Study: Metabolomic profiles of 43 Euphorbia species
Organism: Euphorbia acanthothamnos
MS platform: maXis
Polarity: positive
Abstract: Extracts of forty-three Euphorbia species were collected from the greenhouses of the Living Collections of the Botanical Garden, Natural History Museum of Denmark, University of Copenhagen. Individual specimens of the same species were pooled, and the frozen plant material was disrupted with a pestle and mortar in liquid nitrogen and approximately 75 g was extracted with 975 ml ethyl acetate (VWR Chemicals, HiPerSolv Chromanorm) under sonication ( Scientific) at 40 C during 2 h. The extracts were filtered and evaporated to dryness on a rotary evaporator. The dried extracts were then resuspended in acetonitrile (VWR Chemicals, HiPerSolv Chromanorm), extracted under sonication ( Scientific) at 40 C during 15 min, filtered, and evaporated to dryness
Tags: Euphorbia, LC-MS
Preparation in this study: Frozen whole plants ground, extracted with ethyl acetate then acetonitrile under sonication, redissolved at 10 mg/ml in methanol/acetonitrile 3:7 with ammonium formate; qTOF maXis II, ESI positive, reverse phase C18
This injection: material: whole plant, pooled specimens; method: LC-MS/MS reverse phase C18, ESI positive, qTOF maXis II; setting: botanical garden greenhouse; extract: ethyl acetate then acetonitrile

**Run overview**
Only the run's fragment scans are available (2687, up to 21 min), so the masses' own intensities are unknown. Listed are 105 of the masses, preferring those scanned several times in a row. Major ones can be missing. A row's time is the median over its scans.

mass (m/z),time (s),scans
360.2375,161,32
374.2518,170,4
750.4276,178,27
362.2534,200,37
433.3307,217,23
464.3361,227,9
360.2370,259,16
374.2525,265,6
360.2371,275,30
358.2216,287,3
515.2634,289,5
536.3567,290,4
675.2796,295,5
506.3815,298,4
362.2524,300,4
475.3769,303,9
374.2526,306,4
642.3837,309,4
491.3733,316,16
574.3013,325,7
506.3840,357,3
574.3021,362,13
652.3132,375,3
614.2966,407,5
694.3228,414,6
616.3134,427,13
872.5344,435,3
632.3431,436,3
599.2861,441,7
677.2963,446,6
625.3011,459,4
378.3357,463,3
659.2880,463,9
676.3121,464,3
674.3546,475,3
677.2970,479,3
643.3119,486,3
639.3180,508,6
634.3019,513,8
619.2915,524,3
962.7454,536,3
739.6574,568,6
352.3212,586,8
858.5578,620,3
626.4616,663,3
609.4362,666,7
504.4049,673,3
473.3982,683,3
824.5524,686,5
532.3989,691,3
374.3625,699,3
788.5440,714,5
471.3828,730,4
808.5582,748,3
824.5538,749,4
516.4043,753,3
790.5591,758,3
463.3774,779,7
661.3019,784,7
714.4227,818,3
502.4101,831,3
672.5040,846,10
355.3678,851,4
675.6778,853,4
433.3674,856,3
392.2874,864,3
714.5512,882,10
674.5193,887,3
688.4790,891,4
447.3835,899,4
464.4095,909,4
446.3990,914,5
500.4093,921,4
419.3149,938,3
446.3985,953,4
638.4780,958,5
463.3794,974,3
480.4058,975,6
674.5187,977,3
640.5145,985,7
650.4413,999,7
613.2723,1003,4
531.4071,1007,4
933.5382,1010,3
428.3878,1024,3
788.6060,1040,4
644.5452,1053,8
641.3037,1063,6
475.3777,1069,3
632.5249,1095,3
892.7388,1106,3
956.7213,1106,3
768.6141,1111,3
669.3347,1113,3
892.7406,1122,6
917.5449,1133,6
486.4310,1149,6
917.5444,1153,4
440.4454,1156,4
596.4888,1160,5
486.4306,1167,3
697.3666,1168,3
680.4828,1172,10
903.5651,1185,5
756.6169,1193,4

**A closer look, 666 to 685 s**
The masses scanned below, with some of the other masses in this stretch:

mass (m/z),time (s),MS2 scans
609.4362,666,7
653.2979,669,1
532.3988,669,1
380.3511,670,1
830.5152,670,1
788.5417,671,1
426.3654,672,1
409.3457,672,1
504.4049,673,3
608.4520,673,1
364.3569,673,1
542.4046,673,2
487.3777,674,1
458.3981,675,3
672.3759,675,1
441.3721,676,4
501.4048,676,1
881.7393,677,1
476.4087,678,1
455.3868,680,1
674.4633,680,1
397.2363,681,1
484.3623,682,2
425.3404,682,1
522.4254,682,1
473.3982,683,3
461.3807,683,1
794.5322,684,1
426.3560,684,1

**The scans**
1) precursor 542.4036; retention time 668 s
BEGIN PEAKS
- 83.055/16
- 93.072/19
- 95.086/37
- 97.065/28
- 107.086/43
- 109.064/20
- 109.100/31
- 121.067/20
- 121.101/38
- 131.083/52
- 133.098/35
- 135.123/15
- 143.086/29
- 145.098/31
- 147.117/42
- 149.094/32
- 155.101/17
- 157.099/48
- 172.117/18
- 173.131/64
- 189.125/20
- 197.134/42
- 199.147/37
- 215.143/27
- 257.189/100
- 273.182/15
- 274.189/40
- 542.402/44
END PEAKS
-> Best ion formula, uncertain: C30H56NO7+.

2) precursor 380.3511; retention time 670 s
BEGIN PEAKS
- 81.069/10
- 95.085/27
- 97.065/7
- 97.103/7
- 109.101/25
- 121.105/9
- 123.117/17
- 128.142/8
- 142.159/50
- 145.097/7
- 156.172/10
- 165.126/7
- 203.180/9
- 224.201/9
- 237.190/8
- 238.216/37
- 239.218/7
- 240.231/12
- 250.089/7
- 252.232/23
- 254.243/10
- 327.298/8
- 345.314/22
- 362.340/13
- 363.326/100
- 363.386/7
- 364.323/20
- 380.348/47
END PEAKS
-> Neutral losses: H2O to 362.340, H2O + NH3 to 345.314. Small ions: 142.159 C9H20N+, 109.101 C8H13+, 97.065 C6H9O+, 95.085 C7H11+, 81.069 C6H9+.

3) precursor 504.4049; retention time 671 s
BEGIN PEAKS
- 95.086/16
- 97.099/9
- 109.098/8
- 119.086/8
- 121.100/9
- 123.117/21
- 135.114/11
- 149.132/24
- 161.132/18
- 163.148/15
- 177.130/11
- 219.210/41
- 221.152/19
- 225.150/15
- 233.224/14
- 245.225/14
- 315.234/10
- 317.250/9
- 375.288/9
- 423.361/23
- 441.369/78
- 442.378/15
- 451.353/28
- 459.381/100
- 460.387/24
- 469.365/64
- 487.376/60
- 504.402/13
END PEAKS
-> Ion formula C31H54NO4+; adduct and structure open.
Peak assignments: 95.086 C7H11+ | 149.132 C11H17+ | 163.148 C12H19+ | 221.152 C14H21O2+ | 225.150 C16H19N+• | 233.224 C17H29+ | 245.225 C18H29+ | 375.288 C24H39O3+ | 423.361 C30H47O+ | 441.369 C30H49O2+ (CH5NO2 lost) | 442.378 C30H50O2+• | 451.353 C31H47O2+ (2 H2O + NH3 lost) | 459.381 C30H51O3+ (CH3NO lost) | 469.365 C31H49O3+ (H2O + NH3 lost) | 487.376 C31H51O4+ (NH3 lost) | 504.402 precursor

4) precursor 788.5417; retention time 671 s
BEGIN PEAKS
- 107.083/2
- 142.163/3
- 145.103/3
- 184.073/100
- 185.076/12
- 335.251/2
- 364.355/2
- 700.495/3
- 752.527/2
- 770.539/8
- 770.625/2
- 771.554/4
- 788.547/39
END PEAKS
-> Best ion formula, uncertain: C42H79NO10P+.

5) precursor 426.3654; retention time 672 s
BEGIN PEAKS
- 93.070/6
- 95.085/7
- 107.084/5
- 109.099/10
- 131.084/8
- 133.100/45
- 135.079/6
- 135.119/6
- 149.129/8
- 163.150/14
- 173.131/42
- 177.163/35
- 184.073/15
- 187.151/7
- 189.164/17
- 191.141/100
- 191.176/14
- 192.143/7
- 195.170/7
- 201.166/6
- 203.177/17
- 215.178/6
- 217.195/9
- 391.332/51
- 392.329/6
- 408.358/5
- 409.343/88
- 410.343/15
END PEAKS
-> Small ions: 173.131 C13H17+, 133.100 C10H13+, 131.084 C10H11+, 95.085 C7H11+.

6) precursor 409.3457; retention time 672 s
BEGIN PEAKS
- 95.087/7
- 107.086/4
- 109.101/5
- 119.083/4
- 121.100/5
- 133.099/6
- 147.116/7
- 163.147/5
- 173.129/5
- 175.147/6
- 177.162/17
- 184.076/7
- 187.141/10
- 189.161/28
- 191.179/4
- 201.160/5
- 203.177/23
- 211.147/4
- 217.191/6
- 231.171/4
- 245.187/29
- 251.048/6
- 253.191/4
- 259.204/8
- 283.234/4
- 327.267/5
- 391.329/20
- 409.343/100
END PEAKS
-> Ion formula C29H45O+; adduct and structure open.

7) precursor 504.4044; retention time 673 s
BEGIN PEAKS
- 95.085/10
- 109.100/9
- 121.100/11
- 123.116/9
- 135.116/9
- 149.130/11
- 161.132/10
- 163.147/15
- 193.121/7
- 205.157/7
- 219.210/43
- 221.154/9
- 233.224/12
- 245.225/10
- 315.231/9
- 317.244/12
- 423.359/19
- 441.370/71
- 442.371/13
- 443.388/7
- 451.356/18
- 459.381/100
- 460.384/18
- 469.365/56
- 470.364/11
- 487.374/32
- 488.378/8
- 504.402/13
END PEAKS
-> Ion formula C31H54NO4+; adduct and structure open.
Peak assignments: 95.085 C7H11+ | 109.100 C8H13+ | 123.116 C9H15+ | 135.116 C10H15+ | 163.147 C12H19+ | 193.121 C12H17O2+ | 205.157 C14H21O+ | 219.210 C16H27+ | 233.224 C17H29+ | 245.225 C18H29+ | 315.231 C21H31O2+ | 317.244 C21H33O2+ | 423.359 C30H47O+ | 441.370 C30H49O2+ (CH5NO2 lost) | 459.381 C30H51O3+ (CH3NO lost) | 469.365 C31H49O3+ (H2O + NH3 lost) | 487.374 C31H51O4+ (NH3 lost) | 504.402 precursor

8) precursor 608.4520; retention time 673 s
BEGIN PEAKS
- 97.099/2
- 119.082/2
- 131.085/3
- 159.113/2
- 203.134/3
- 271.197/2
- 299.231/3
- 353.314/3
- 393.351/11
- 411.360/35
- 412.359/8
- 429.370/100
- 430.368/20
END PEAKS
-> Ion C35H62NO7+, likely [M+NH4]+ of C35H58O7; structure open.
Peak assignments: 411.360 C29H47O+ | 429.370 C29H49O2+

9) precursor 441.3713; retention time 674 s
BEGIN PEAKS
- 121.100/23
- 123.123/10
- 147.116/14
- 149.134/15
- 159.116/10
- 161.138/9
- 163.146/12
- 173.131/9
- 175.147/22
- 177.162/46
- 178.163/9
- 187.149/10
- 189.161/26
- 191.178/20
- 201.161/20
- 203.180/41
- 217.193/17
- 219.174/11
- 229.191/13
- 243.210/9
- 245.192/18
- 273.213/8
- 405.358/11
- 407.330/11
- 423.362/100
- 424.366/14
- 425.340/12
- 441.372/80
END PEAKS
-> Ion formula C30H49O2+; adduct and structure open.

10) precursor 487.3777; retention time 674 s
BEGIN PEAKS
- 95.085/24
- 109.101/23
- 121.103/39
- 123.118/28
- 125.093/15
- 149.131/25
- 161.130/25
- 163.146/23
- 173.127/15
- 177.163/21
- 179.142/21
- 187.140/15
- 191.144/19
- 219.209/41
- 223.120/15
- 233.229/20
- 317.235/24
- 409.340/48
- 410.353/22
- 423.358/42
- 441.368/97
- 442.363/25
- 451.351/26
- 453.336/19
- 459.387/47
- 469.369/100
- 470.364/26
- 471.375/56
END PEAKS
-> Best ion formula, uncertain: C31H51O4+.

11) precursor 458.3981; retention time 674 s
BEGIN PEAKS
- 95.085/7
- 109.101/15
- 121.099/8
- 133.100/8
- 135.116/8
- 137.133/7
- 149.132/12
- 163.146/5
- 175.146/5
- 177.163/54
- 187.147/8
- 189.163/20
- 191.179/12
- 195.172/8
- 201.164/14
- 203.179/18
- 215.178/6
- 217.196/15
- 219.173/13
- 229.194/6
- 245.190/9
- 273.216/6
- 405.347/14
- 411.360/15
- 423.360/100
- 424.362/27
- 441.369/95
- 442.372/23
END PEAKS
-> Ion formula C30H52NO2+; adduct and structure open.
Peak assignments: 95.085 C7H11+ | 109.101 C8H13+ | 133.100 C10H13+ | 135.116 C10H15+ | 149.132 C11H17+ | 177.163 C13H21+ | 187.147 C14H19+ | 189.163 C14H21+ | 191.179 C14H23+ | 195.172 C13H23O+ | 203.179 C15H23+ | 215.178 C16H23+ | 219.173 C15H23O+ | 229.194 C17H25+ | 411.360 C29H47O+ (CH5NO lost) | 423.360 C30H47O+ (H2O + NH3 lost) | 441.369 C30H49O2+ (NH3 lost)

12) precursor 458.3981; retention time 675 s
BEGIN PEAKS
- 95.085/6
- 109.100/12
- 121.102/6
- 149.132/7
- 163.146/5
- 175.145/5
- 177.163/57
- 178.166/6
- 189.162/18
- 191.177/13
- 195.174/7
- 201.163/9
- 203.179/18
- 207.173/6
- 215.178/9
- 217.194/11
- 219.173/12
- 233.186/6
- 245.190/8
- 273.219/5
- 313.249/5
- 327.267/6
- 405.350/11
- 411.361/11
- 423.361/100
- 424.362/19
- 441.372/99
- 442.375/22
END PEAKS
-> Ion formula C30H52NO2+; adduct and structure open.
Peak assignments: 95.085 C7H11+ | 109.100 C8H13+ | 149.132 C11H17+ | 163.146 C12H19+ | 177.163 C13H21+ | 189.162 C14H21+ | 191.177 C14H23+ | 201.163 C15H21+ | 203.179 C15H23+ | 207.173 C14H23O+ | 215.178 C16H23+ | 217.194 C16H25+ | 219.173 C15H23O+ | 273.219 C19H29O+ | 313.249 C22H33O+ | 327.267 C23H35O+ | 405.350 C30H45+ (2 H2O + NH3 lost) | 411.361 C29H47O+ (CH5NO lost) | 423.361 C30H47O+ (H2O + NH3 lost) | 441.372 C30H49O2+ (NH3 lost)

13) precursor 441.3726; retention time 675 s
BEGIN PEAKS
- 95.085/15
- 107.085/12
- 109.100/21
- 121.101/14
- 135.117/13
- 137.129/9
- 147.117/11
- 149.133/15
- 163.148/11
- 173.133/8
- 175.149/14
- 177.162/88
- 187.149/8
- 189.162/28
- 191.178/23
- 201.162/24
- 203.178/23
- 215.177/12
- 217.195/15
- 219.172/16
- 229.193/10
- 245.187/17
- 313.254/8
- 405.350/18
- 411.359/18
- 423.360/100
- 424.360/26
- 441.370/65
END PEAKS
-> Ion formula C30H49O2+; adduct and structure open.
Peak assignments: 95.085 C7H11+ | 107.085 C8H11+ | 109.100 C8H13+ | 135.117 C10H15+ | 147.117 C11H15+ | 163.148 C12H19+ | 177.162 C13H21+ | 189.162 C14H21+ | 191.178 C14H23+ | 201.162 C15H21+ | 203.178 C15H23+ | 215.177 C16H23+ | 219.172 C15H23O+ | 229.193 C17H25+ | 245.187 C17H25O+ | 405.350 C30H45+ (2 H2O lost) | 411.359 C29H47O+ (CH2O lost) | 423.360 C30H47O+ (H2O lost) | 441.370 precursor

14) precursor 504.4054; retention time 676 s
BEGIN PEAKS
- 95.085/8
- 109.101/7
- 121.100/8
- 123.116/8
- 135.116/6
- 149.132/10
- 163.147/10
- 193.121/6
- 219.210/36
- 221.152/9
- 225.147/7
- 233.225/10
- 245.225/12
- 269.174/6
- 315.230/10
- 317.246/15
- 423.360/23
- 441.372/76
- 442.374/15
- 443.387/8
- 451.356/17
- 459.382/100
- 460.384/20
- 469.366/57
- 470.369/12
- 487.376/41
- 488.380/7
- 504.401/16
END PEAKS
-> Ion formula C31H54NO4+; adduct and structure open.
Peak assignments: 95.085 C7H11+ | 109.101 C8H13+ | 123.116 C9H15+ | 135.116 C10H15+ | 149.132 C11H17+ | 163.147 C12H19+ | 193.121 C12H17O2+ | 219.210 C16H27+ | 221.152 C14H21O2+ | 225.147 C13H21O3+ | 233.225 C17H29+ | 245.225 C18H29+ | 315.230 C21H31O2+ | 317.246 C21H33O2+ | 423.360 C30H47O+ | 443.387 C30H51O2+ (CH3NO2 lost) | 451.356 C31H47O2+ (2 H2O + NH3 lost) | 459.382 C30H51O3+ (CH3NO lost) | 469.366 C31H49O3+ (H2O + NH3 lost) | 487.376 C31H51O4+ (NH3 lost) | 504.401 precursor

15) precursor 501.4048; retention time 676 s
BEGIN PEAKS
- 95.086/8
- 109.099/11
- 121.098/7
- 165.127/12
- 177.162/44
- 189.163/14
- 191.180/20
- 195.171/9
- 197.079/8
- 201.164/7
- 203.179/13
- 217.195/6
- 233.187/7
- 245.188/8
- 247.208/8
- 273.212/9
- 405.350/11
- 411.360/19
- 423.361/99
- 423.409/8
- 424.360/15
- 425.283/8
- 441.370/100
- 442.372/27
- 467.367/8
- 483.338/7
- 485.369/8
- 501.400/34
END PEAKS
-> Tentative formulas, best first: C31H53N2O3+, score 0.86. Top candidate: [M+H]+ of C31H52N2O3. Under C31H53N2O3+: fragments: 485.369 C30H49N2O3+, 441.370 C30H49O2+, 423.361 C30H47O+, 411.360 C29H47O+, 405.350 C30H45+, 245.188 C17H25O+, 189.163 C14H21+, 177.162 C13H21+, 165.127 C11H17O+, 95.086 C7H11+.

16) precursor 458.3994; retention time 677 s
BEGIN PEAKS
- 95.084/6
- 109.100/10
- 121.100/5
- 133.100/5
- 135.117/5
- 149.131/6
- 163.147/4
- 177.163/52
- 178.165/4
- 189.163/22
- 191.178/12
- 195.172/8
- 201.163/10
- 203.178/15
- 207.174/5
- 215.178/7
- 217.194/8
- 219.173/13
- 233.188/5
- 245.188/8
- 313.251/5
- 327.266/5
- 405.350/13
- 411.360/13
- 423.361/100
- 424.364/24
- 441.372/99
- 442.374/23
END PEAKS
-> Ion C30H52NO2+, likely [M+NH4]+ of C30H48O2; structure open.
Peak assignments: 95.084 C7H11+ | 109.100 C8H13+ | 133.100 C10H13+ | 135.117 C10H15+ | 149.131 C11H17+ | 163.147 C12H19+ | 177.163 C13H21+ | 189.163 C14H21+ | 191.178 C14H23+ | 195.172 C13H23O+ | 201.163 C15H21+ | 203.178 C15H23+ | 207.174 C14H23O+ | 215.178 C16H23+ | 217.194 C16H25+ | 219.173 C15H23O+ | 233.188 C16H25O+ | 245.188 C17H25O+ | 313.251 C22H33O+ | 327.266 C23H35O+ | 405.350 C30H45+ (2 H2O + NH3 lost) | 411.360 C29H47O+ (CH5NO lost) | 423.361 C30H47O+ (H2O + NH3 lost)

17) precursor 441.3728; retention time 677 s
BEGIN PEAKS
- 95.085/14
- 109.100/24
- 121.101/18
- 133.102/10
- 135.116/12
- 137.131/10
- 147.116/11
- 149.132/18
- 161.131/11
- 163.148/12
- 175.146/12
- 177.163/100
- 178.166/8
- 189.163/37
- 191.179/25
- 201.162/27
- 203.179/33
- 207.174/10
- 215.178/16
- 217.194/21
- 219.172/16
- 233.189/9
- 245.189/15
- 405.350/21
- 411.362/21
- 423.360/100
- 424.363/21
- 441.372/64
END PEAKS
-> Ion formula C30H49O2+; adduct and structure open.
Peak assignments: 95.085 C7H11+ | 109.100 C8H13+ | 135.116 C10H15+ | 137.131 C10H17+ | 147.116 C11H15+ | 149.132 C11H17+ | 163.148 C12H19+ | 175.146 C13H19+ | 177.163 C13H21+ | 189.163 C14H21+ | 191.179 C14H23+ | 201.162 C15H21+ | 203.179 C15H23+ | 207.174 C14H23O+ | 215.178 C16H23+ | 217.194 C16H25+ | 219.172 C15H23O+ | 233.189 C16H25O+ | 245.189 C17H25O+ | 405.350 C30H45+ (2 H2O lost) | 423.360 C30H47O+ (H2O lost) | 441.372 precursor

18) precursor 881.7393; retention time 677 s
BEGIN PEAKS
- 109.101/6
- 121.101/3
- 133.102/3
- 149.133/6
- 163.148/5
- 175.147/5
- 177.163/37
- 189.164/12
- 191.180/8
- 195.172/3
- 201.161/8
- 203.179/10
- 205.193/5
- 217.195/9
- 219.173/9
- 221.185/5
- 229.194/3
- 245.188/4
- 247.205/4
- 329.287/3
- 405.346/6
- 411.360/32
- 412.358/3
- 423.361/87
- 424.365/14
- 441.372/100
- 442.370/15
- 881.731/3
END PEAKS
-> Best ion formula, uncertain: C60H97O4+.
Peak assignments: 109.101 C8H13+ | 163.148 C12H19+ | 175.147 C13H19+ | 177.163 C13H21+ | 201.161 C15H21+ | 203.179 C15H23+ | 205.193 C15H25+ | 217.195 C16H25+ | 219.173 C15H23O+ | 245.188 C17H25O+ | 411.360 C29H47O+ | 423.361 C30H47O+ | 881.731 precursor

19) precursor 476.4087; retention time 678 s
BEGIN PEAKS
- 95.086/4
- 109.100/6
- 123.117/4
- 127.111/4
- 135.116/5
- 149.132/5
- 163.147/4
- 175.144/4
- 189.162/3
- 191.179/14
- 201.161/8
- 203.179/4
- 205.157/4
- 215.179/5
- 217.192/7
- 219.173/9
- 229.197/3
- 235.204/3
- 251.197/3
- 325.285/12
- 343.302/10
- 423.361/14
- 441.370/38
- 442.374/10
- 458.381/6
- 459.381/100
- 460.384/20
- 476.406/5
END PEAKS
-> Best ion formula, uncertain: C30H54NO3+.
Peak assignments: 109.100 C8H13+ | 123.117 C9H15+ | 135.116 C10H15+ | 149.132 C11H17+ | 163.147 C12H19+ | 191.179 C14H23+ | 203.179 C15H23+ | 215.179 C16H23+ | 219.173 C15H23O+ | 441.370 C30H49O2+ (H2O + NH3 lost) | 459.381 C30H51O3+ (NH3 lost) | 476.406 precursor

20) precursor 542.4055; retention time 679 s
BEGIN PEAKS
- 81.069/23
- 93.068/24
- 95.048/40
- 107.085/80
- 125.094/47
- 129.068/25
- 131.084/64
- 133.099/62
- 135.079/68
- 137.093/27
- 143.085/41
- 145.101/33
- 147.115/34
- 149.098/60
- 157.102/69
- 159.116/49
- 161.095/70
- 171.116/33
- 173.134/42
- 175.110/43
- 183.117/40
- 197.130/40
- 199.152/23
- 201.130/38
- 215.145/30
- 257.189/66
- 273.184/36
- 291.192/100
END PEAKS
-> Best ion formula, uncertain: C30H56NO7+. A better scan would help confirm this.
Peak assignments: 81.069 C6H9+ | 93.068 C7H9+ | 95.048 C6H7O+ | 107.085 C8H11+ | 131.084 C10H11+ | 135.079 C9H11O+ | 143.085 C11H11+ | 145.101 C11H13+ | 147.115 C11H15+ | 159.116 C12H15+ | 161.095 C11H13O+ | 171.116 C13H15+ | 175.110 C12H15O+ | 257.189 C18H25O+ | 273.184 C18H25O2+ | 291.192 C18H27O3+

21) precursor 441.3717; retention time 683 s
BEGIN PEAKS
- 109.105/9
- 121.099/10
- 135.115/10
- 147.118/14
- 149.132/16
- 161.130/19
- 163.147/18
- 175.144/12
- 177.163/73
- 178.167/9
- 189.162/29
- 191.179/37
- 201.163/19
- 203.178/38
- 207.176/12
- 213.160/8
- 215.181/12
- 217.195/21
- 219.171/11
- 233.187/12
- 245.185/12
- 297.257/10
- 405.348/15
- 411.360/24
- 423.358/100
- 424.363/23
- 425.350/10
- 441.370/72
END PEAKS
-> Ion formula C30H49O2+; adduct and structure open.
Peak assignments: 149.132 C11H17+ | 163.147 C12H19+ | 177.163 C13H21+ | 189.162 C14H21+ | 191.179 C14H23+ | 201.163 C15H21+ | 203.178 C15H23+ | 405.348 C30H45+ (2 H2O lost) | 411.360 C29H47O+ (CH2O lost) | 423.358 C30H47O+ (H2O lost) | 441.370 precursor

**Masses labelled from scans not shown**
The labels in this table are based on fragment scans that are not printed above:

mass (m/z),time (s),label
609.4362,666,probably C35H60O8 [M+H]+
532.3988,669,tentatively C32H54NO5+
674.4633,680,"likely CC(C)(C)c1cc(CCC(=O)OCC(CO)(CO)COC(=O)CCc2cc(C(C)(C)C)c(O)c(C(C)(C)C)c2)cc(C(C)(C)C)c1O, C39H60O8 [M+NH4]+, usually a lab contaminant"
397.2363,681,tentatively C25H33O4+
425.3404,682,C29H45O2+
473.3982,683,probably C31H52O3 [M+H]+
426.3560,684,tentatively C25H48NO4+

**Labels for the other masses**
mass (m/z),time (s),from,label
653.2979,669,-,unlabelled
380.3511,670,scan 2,unlabelled
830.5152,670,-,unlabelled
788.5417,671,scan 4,tentatively C42H79NO10P+
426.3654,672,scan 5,unlabelled
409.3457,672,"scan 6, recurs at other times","probably C29H45O+ (perhaps background, or a peak's tail)"
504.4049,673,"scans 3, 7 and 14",C31H54NO4+
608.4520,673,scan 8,probably C35H58O7 [M+NH4]+
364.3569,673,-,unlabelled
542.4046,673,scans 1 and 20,tentatively C30H56NO7+
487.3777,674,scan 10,tentatively C31H51O4+
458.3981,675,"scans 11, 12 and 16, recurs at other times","probably C30H48O2 [M+NH4]+ (perhaps background, or a peak's tail)"
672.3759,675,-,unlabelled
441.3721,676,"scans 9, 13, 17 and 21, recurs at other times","probably C30H49O2+ (perhaps background, or a peak's tail)"
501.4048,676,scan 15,unlabelled
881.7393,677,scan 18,tentatively C60H97O4+
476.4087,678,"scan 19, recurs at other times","tentatively C30H54NO3+ (perhaps background, or a peak's tail)"
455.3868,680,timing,probably [M+H-H2O]+ of the molecule that gives 473.3982 (C31H52O3)
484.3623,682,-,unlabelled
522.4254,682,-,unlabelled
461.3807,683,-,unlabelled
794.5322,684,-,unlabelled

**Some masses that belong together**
- At 683 s, 2 masses probably come from one molecule, C31H52O3: 473.3982 [M+H]+ and 455.3868 [M+H-H2O]+.